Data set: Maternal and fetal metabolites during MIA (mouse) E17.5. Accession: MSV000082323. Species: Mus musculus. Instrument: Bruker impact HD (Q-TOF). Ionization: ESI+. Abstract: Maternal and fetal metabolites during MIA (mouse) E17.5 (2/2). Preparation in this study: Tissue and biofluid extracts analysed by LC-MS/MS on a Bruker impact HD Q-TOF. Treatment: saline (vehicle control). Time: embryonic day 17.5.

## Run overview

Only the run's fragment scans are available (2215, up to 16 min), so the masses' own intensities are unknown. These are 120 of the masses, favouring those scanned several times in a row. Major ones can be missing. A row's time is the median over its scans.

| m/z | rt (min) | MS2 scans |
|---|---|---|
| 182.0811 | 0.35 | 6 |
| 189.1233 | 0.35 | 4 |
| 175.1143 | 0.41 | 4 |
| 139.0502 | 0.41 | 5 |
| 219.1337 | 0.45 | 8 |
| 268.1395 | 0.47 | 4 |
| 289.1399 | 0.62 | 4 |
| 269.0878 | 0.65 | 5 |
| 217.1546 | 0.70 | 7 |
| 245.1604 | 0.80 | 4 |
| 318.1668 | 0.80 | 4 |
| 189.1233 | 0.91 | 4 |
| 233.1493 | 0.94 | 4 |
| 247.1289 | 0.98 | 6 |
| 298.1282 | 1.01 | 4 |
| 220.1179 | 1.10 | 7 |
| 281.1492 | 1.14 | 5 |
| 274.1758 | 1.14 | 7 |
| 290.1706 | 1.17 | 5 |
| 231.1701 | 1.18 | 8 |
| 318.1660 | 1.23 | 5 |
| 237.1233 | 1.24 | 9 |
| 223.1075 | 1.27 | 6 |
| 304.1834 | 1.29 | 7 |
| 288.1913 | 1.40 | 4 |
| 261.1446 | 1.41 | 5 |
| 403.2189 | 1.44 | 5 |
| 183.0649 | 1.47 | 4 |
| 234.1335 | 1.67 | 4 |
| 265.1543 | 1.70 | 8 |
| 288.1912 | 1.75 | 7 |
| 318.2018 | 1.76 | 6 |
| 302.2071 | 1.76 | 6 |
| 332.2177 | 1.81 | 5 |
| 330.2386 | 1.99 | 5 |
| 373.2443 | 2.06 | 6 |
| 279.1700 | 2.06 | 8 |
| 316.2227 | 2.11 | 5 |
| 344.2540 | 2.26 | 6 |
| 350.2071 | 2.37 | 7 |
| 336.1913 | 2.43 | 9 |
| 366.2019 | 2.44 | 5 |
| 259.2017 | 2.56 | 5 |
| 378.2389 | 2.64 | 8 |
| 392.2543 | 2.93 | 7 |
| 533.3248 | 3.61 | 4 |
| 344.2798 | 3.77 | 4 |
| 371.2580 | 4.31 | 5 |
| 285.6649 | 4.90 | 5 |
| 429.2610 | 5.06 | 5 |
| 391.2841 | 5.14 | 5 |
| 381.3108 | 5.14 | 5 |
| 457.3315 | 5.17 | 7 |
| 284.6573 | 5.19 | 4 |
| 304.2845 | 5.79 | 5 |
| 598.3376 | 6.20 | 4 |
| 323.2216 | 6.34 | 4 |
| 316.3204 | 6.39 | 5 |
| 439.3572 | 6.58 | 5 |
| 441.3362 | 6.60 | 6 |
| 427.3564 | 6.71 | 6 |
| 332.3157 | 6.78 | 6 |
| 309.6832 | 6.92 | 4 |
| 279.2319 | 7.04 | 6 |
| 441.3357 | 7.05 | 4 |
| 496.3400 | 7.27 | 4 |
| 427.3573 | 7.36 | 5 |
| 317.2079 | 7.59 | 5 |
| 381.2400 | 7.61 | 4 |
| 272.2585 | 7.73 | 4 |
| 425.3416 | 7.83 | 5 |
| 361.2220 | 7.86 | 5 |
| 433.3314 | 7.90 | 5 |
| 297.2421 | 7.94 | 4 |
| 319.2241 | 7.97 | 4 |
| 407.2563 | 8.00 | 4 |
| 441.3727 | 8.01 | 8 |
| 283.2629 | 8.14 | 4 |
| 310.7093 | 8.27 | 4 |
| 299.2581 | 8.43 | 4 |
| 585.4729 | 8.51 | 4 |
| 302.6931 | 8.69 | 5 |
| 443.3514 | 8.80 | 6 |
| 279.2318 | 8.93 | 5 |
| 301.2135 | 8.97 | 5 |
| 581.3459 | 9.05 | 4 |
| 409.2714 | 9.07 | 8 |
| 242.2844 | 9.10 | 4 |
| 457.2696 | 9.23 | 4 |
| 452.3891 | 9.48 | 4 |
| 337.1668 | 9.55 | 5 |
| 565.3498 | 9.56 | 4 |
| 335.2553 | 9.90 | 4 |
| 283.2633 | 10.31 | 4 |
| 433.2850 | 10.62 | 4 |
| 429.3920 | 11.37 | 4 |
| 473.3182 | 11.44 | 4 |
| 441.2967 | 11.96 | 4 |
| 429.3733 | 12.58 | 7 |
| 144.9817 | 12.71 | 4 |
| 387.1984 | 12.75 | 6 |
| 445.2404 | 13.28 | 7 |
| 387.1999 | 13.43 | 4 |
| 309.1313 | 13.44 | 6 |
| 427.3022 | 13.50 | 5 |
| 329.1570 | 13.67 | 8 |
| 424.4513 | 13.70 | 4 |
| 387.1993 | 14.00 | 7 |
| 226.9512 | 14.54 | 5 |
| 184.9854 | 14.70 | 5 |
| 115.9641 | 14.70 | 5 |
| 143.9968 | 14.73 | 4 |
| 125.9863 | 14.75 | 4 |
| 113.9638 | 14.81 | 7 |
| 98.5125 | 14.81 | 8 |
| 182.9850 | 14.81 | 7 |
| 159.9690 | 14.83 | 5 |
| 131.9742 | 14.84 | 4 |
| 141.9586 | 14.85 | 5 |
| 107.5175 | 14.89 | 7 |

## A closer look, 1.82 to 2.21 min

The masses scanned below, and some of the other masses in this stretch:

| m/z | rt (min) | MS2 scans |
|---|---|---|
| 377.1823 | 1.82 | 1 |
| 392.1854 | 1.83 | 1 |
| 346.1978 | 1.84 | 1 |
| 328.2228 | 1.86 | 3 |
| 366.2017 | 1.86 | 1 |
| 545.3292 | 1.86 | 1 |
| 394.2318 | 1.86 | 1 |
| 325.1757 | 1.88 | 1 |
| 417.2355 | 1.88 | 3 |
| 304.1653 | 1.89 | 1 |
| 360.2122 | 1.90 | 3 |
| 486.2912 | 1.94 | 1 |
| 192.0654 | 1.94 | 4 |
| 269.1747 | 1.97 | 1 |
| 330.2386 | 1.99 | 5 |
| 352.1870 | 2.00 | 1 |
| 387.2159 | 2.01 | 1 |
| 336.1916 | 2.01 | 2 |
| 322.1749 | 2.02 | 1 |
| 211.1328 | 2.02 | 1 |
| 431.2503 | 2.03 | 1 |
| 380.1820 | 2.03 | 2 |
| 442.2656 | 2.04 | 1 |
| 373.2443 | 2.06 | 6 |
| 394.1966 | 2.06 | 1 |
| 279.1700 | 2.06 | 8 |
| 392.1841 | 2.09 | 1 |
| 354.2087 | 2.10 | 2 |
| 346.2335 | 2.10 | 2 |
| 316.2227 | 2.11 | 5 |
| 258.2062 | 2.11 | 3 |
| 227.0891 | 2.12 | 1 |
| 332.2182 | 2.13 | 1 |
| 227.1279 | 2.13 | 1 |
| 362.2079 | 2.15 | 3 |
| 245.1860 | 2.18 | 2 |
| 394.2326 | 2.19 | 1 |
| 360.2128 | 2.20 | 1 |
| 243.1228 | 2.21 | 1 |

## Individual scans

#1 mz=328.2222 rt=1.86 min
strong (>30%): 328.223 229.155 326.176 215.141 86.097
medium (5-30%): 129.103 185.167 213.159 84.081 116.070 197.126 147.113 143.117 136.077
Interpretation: C16H30N3O4+; most likely C16H29N3O4 as [M+H]+. No structure assigned. Estimated probability 0.93.
Peak formulas, by exact mass:
  84.081 C5H10N+
  86.097 C5H12N+
  129.103 C6H13N2O+
  143.117 C7H15N2O+
  147.113 C6H15N2O2+
  213.159 C11H21N2O2+
  215.141 C13H17N3+•
  229.155 C11H21N2O3+
  328.223 C16H30N3O4+ precursor
Ranked candidates for C16H29N3O4 [M+H]+:
  CCC(C)C(NC(=O)C1CCCN1C(=O)C(N)C(C)C)C(=O)O 0.24
  Diprotin B, CC(C)CC(NC(=O)C1CCCN1C(=O)C(N)C(C)C)C(=O)O 0.17
  Ile-Pro-Val, CCC(C)C(N)C(=O)N1CCCC1C(=O)NC(C(=O)O)C(C)C 0.07
  not listed 0.52

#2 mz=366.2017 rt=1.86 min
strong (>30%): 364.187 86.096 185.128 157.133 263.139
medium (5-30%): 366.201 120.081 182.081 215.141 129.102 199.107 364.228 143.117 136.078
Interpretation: C18H28N3O5+; most likely C18H27N3O5 as [M+H]+. No structure assigned. Estimated probability 0.77.
Peak formulas, by exact mass:
  86.096 C5H12N+
  120.081 C8H10N+
  129.102 C6H13N2O+
  143.117 C7H15N2O+
  157.133 C8H17N2O+
  182.081 C9H12NO3+
  185.128 C9H17N2O2+
  199.107 C9H15N2O3+
  215.141 C13H17N3+•
  263.139 C14H19N2O3+
  366.201 C18H28N3O5+ precursor
Ranked candidates for C18H27N3O5 [M+H]+:
  Leu-Ala-Tyr, CC(C)CC(N)C(=O)NC(C)C(=O)NC(Cc1ccc(O)cc1)C(=O)O 0.12
  Ala-Leu-Tyr, CC(C)CC(NC(=O)C(C)N)C(=O)NC(Cc1ccc(O)cc1)C(=O)O 0.07
  Ile-Ala-Tyr, CCC(C)C(N)C(=O)NC(C)C(=O)NC(Cc1ccc(O)cc1)C(=O)O 0.06
  Ala-Ile-Tyr, CCC(C)C(NC(=O)C(C)N)C(=O)NC(Cc1ccc(O)cc1)C(=O)O 0.06
  Leu-Ser-Phe, CC(C)CC(N)C(=O)NC(CO)C(=O)NC(Cc1ccccc1)C(=O)O 0.05
  not listed 0.64

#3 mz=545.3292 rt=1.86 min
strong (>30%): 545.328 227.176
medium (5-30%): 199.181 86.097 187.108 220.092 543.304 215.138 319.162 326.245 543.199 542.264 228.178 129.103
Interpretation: Fragments with one fitting formula: 86.097 C5H12N+. No confident formula. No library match.

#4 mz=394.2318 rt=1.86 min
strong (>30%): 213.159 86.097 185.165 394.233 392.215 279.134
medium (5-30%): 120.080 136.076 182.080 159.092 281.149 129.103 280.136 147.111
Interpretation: Fragments with one fitting formula: 159.092 C10H11N2+, 136.076 C8H10NO+, 120.080 C8H10N+, 86.097 C5H12N+. No confident formula. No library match.

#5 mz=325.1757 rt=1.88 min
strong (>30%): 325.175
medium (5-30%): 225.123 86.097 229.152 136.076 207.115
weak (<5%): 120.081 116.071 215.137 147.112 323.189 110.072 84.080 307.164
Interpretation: Losses from the precursor: H2O to 307.164. Fragments with one fitting formula: 136.076 C8H10NO+, 120.081 C8H10N+, 116.071 C5H10NO2+. No confident formula. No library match.

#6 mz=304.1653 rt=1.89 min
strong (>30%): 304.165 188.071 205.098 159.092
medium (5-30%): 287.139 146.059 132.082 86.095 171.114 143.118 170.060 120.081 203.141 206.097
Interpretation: Tentatively Val-trp, CC(C)C(N)C(=O)NC(Cc1c[nH]c2ccccc12)C(=O)O or a related isomer (C16H21N3O3, [M+H]+). Estimated probability 0.59.
Peak formulas, by exact mass:
  120.081 C8H10N+
  143.118 C7H15N2O+
  159.092 C10H11N2+
  170.060 C11H8NO+
  171.114 C8H15N2O2+
  188.071 C11H10NO2+
  205.098 C11H13N2O2+
  287.139 C16H19N2O3+
  304.165 C16H22N3O3+ precursor

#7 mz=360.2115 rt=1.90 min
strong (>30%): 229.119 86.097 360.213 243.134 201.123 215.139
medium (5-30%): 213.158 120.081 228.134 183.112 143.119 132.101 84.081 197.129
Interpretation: C16H30N3O6+; most likely C16H29N3O6 as [M+H]+. No structure assigned. Estimated probability 0.91.
Peak formulas, by exact mass:
  84.081 C5H10N+
  86.097 C5H12N+
  120.081 C8H10N+
  183.112 C9H15N2O2+
  197.129 C10H17N2O2+
  201.123 C9H17N2O3+
  215.139 C10H19N2O3+
  228.134 C10H18N3O3+
  229.119 C10H17N2O4+
  243.134 C11H19N2O4+
  360.213 C16H30N3O6+ precursor

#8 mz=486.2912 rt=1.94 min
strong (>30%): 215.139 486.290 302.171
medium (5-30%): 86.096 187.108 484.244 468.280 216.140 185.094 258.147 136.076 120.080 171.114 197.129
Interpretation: C22H40N5O7+; most likely C22H39N5O7 as [M+H]+. No structure assigned. Estimated probability 0.84. Class: Polypeptides.
Peak formulas, by exact mass:
  86.096 C5H12N+
  120.080 C8H10N+
  136.076 C8H10NO+
  187.108 C8H15N2O3+
  197.129 C10H17N2O2+
  215.139 C10H19N2O3+
  302.171 C13H24N3O5+
  468.280 C22H38N5O6+
  486.290 C22H40N5O7+ precursor

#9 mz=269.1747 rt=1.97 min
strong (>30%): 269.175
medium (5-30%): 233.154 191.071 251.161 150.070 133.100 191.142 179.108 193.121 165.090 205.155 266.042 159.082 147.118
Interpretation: Losses from the precursor: 2 H2O to 233.154. No confident formula. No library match.

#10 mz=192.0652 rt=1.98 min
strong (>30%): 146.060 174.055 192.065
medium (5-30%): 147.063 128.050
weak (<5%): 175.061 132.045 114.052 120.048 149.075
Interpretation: Tentatively (2-oxo-2,3-dihydro-1H-indol-3-yl)acetic acid, O=C(O)CC1C(O)=Nc2ccccc21 (C10H9NO3, [M+H]+). Estimated probability 0.53. Class: Indoles and derivatives.
Peak formulas, by exact mass:
  128.050 C9H6N+
  146.060 C9H8NO+
  174.055 C10H8NO2+
  192.065 C10H10NO3+ precursor
Ranked candidates for C10H9NO3 [M+H]+:
  (2-oxo-2,3-dihydro-1H-indol-3-yl)acetic acid, O=C(O)CC1C(O)=Nc2ccccc21 0.53
  4-hydroxy-1,2-dihydroquinoline-2-carboxylic acid, O=C(O)C1C=C(O)c2ccccc2N1 0.03
  not listed 0.44

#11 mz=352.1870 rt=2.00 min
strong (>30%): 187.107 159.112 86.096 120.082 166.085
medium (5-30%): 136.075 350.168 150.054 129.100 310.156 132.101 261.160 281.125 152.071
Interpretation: Best ion formula, uncertain: C17H26N3O5+. Estimated probability 0.59.
Peak formulas, by exact mass:
  86.096 C5H12N+
  120.082 C8H10N+
  132.101 C6H14NO2+
  136.075 C8H10NO+
  152.071 C8H10NO2+
  159.112 C7H15N2O2+
  187.107 C8H15N2O3+
  261.160 C15H21N2O2+
  281.125 C14H19NO5+•
Ranked candidates for C17H25N3O5 [M+H]+:
  Ser-Val-Phe, CC(C)C(NC(=O)C(N)CO)C(=O)NC(Cc1ccccc1)C(=O)O 0.38
  CC(C)C(NC(=O)C(O)CN)C(=O)NC(Cc1ccccc1)C(=O)O 0.05
  not listed 0.57

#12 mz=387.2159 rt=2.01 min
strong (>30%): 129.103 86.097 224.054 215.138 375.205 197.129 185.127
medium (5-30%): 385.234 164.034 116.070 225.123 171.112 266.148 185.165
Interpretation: Fragments with one fitting formula: 86.097 C5H12N+. No confident formula. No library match.

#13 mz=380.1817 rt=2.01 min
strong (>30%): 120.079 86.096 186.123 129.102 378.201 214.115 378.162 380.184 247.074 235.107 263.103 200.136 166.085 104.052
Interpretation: Fragments with one fitting formula: 129.102 C6H13N2O+, 86.096 C5H12N+. No confident formula. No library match.

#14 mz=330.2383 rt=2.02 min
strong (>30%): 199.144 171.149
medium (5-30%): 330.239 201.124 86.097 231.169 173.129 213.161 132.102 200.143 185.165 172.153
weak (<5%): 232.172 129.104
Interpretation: C16H32N3O4+; most likely C16H31N3O4 as [M+H]+. No structure assigned. Estimated probability 0.99.
Peak formulas, by exact mass:
  86.097 C5H12N+
  132.102 C6H14NO2+
  171.149 C9H19N2O+
  173.129 C8H17N2O2+
  185.165 C10H21N2O+
  199.144 C10H19N2O2+
  200.143 C14H18N+
  201.124 C9H17N2O3+
  330.239 C16H32N3O4+ precursor
Ranked candidates for C16H31N3O4 [M+H]+:
  Val-Val-Ile, CCC(C)C(NC(=O)C(NC(=O)C(N)C(C)C)C(C)C)C(=O)O 0.17
  Val-Val-Leu, CC(C)CC(NC(=O)C(NC(=O)C(N)C(C)C)C(C)C)C(=O)O 0.12
  not listed 0.71

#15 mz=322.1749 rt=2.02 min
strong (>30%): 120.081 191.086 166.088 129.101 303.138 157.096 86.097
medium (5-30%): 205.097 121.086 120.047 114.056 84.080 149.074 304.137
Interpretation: Fragments with one fitting formula: 120.081 C8H10N+. No confident formula. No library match.

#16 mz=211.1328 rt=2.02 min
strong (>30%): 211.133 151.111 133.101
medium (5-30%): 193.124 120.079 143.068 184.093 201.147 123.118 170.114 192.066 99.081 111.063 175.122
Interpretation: Losses from the precursor: C2H4O2 to 151.111. Fragments with one fitting formula: 133.101 C10H13+, 99.081 C6H11O+. No confident formula. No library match.

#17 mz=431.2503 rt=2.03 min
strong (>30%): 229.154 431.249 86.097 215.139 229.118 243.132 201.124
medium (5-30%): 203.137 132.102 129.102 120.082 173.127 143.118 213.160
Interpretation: C19H35N4O7+; most likely C19H34N4O7 as [M+H]+. No structure assigned. Estimated probability 0.94.
Peak formulas, by exact mass:
  86.097 C5H12N+
  129.102 C6H13N2O+
  132.102 C6H14NO2+
  143.118 C7H15N2O+
  213.160 C11H21N2O2+
  215.139 C10H19N2O3+
  229.118 C10H17N2O4+
  229.154 C11H21N2O3+
  431.249 C19H35N4O7+ precursor

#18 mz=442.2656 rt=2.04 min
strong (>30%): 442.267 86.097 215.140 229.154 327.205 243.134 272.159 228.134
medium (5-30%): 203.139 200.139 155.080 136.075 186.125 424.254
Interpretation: Losses from the precursor: H2O to 424.254. Fragments with one fitting formula: 86.097 C5H12N+. No confident formula. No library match.

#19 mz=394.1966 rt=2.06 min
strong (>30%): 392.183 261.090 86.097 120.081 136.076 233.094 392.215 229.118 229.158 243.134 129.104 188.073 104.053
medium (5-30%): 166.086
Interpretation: C19H28N3O6+; most likely C19H27N3O6 as [M+H]+. No structure assigned. Estimated probability 0.81.
Peak formulas, by exact mass:
  86.097 C5H12N+
  120.081 C8H10N+
  136.076 C8H10NO+
  166.086 C9H12NO2+
  229.118 C10H17N2O4+
  229.158 C16H21O+
  243.134 C11H19N2O4+
  261.090 C18H13O2+
Ranked candidates for C19H27N3O6 [M+H]+:
  Asp-Leu-Phe, CC(C)CC(NC(=O)C(N)CC(=O)O)C(=O)NC(Cc1ccccc1)C(=O)O 0.14
  Leu-Asp-Phe, CC(C)CC(N)C(=O)NC(CC(=O)O)C(=O)NC(Cc1ccccc1)C(=O)O 0.07
  Asp-Ile-Phe, CCC(C)C(NC(=O)C(N)CC(=O)O)C(=O)NC(Cc1ccccc1)C(=O)O 0.06
  Leu-Phe-Asp, CC(C)CC(N)C(=O)NC(Cc1ccccc1)C(=O)NC(CC(=O)O)C(=O)O 0.04
  not listed 0.69

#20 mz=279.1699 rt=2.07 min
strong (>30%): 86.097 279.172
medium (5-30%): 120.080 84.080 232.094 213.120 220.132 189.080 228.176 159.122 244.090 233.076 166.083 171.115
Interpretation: C15H23N2O3+; most likely C15H22N2O3 as [M+H]+. No structure assigned. Estimated probability 0.82. Class: Carboxylic acids and derivatives.
Peak formulas, by exact mass:
  84.080 C5H10N+
  86.097 C5H12N+
  120.080 C8H10N+
  220.132 C13H18NO2+
  279.172 C15H23N2O3+ precursor
Ranked candidates for C15H22N2O3 [M+H]+:
  H-Leu-Phe-OH, CC(C)CC(N)C(=O)NC(Cc1ccccc1)C(=O)O 0.09
  H-Ile-Phe, CCC(C)C(N)C(=O)NC(Cc1ccccc1)C(=O)O 0.04
  not listed 0.87

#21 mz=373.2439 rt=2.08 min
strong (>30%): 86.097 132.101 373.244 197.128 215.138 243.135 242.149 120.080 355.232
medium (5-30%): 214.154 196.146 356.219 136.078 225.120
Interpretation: C17H33N4O5+; most likely C17H32N4O5 as [M+H]+. No structure assigned. Estimated probability 0.98.
Peak formulas, by exact mass:
  86.097 C5H12N+
  120.080 C8H10N+
  197.128 C10H17N2O2+
  214.154 C10H20N3O2+
  225.120 C6H17N4O5+
  242.149 C11H20N3O3+
  356.219 C17H30N3O5+
  373.244 C17H33N4O5+ precursor
Ranked candidates for C17H32N4O5 [M+H]+:
  Gln-Leu-Leu, CC(C)CC(NC(=O)C(CC(C)C)NC(=O)C(N)CCC(N)=O)C(=O)O 0.06
  Gln-Ile-Leu, CCC(C)C(NC(=O)C(N)CCC(N)=O)C(=O)NC(CC(C)C)C(=O)O 0.04
  Gln-Leu-Ile, CCC(C)C(NC(=O)C(CC(C)C)NC(=O)C(N)CCC(N)=O)C(=O)O 0.03
  not listed 0.87

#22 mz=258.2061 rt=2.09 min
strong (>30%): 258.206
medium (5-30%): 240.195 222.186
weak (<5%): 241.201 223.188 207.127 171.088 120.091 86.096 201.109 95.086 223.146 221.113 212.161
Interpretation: C14H28NO3+; most likely C14H27NO3 as [M+H]+. No structure assigned. This scan alone may not settle the call. Estimated probability 0.75.
Peak formulas, by exact mass:
  222.186 C14H24NO+
  240.195 C14H26NO2+
  258.206 C14H28NO3+ precursor

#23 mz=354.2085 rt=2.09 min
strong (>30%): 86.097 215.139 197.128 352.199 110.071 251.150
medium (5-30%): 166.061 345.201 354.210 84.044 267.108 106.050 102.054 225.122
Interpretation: Fragments with one fitting formula: 110.071 C5H8N3+, 106.050 C3H8NO3+, 86.097 C5H12N+, 84.044 C4H6NO+. No confident formula. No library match.

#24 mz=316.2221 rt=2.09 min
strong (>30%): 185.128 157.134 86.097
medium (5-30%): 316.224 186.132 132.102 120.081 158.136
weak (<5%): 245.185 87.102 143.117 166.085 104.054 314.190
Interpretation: C15H30N3O4+; most likely C15H29N3O4 as [M+H]+. No structure assigned. Estimated probability 0.97.
Peak formulas, by exact mass:
  86.097 C5H12N+
  120.081 C8H10N+
  132.102 C6H14NO2+
  157.134 C8H17N2O+
  185.128 C9H17N2O2+
  316.224 C15H30N3O4+ precursor
Ranked candidates for C15H29N3O4 [M+H]+:
  Ala-Leu-Leu, CC(C)CC(NC(=O)C(CC(C)C)NC(=O)C(C)N)C(=O)O 0.06
  Ala-Ile-Ile, CCC(C)C(NC(=O)C(NC(=O)C(C)N)C(C)CC)C(=O)O 0.04
  Ala-Leu-Ile, CCC(C)C(NC(=O)C(CC(C)C)NC(=O)C(C)N)C(=O)O 0.03
  Ala-Ile-Leu, CCC(C)C(NC(=O)C(C)N)C(=O)NC(CC(C)C)C(=O)O 0.03
  not listed 0.84

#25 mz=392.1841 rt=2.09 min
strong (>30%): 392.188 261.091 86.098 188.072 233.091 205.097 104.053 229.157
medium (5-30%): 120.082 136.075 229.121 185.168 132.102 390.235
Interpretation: Fragments with one fitting formula: 132.102 C6H14NO2+. No confident formula. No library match.

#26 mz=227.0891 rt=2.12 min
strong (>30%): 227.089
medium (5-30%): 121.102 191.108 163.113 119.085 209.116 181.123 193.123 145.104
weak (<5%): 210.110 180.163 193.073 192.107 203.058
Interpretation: No confident formula. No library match.

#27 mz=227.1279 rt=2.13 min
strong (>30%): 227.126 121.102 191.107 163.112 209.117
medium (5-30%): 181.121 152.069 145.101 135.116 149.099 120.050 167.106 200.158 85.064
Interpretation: Composition C12H19O4+; not identified further. Estimated probability 0.97.
Peak formulas, by exact mass:
  85.064 C5H9O+
  135.116 C10H15+
  145.101 C11H13+
  163.112 C11H15O+
  167.106 C10H15O2+
  191.107 C12H15O2+
  209.117 C12H17O3+
  227.126 C12H19O4+ precursor

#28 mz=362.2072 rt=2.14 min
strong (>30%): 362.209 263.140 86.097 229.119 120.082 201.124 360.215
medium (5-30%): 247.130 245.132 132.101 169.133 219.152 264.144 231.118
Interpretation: Best ion formula, uncertain: C19H28N3O4+. The call may need more than this one scan.

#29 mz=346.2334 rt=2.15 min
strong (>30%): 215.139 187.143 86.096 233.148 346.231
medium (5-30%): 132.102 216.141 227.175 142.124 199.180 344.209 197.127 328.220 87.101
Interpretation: Tentatively Ile-Thr-Leu, CCC(C)C(N)C(=O)NC(C(=O)NC(CC(C)C)C(=O)O)C(C)O or a related isomer (C16H31N3O5, [M+H]+). Estimated probability 0.51. Class: Polypeptides.
Peak formulas, by exact mass:
  86.096 C5H12N+
  132.102 C6H14NO2+
  187.143 C9H19N2O2+
  199.180 C11H23N2O+
  215.139 C10H19N2O3+
  227.175 C12H23N2O2+
  346.231 C16H32N3O5+ precursor

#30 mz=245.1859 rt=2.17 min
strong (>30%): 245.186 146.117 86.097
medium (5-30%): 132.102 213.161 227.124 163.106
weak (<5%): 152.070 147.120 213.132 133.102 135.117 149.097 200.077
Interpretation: Best ion formula, uncertain: C12H25N2O3+. The call may need more than this one scan. Estimated probability 0.64.
Peak formulas, by exact mass:
  86.097 C5H12N+
  132.102 C6H14NO2+
  133.102 C10H13+
  135.117 C10H15+
  146.117 C7H16NO2+
  245.186 C12H25N2O3+ precursor

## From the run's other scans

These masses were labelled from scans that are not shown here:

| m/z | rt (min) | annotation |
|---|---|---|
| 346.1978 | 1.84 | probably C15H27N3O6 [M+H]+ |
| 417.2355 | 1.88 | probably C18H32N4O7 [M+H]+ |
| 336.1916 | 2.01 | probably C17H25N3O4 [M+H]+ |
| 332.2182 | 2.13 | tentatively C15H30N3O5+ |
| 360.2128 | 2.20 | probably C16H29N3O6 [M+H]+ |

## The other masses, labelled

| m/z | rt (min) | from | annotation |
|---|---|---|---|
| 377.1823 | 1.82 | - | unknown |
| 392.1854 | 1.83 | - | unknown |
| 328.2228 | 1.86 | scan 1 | probably C16H29N3O4 [M+H]+ |
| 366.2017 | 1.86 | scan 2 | probably C18H27N3O5 [M+H]+ |
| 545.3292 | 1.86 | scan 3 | unknown |
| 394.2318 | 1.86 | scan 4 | unknown |
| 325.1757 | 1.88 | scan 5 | unknown |
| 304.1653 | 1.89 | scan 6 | tentatively Val-trp or an isomer, C16H21N3O3 [M+H]+ |
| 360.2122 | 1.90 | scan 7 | probably C16H29N3O6 [M+H]+ |
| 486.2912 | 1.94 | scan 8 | probably C22H39N5O7 [M+H]+ |
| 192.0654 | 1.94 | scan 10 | tentatively (2-oxo-2,3-dihydro-1H-indol-3-yl)acetic acid, C10H9NO3 [M+H]+ |
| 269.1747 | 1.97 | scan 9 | unknown |
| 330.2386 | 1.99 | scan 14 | probably C16H31N3O4 [M+H]+ |
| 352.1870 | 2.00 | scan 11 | tentatively C17H26N3O5+ |
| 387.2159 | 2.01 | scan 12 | unknown |
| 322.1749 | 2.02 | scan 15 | unknown |
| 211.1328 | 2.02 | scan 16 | unknown |
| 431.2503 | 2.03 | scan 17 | probably C19H34N4O7 [M+H]+ |
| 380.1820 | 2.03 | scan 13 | unknown |
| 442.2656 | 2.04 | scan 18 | unknown |
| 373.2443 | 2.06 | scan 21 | probably C17H32N4O5 [M+H]+ |
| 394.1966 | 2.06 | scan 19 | probably C19H27N3O6 [M+H]+ |
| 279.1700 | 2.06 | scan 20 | probably C15H22N2O3 [M+H]+ |
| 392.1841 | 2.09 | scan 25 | unknown |
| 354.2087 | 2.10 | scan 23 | unknown |
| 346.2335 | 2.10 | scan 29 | tentatively Ile-Thr-Leu or an isomer, C16H31N3O5 [M+H]+ |
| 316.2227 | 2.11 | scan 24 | probably C15H29N3O4 [M+H]+ |
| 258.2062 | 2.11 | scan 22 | probably C14H27NO3 [M+H]+ |
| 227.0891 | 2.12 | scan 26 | unknown |
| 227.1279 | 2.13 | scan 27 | C12H19O4+ |
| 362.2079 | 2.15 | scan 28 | tentatively C19H28N3O4+ |
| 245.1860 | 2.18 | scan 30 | tentatively C12H25N2O3+ |
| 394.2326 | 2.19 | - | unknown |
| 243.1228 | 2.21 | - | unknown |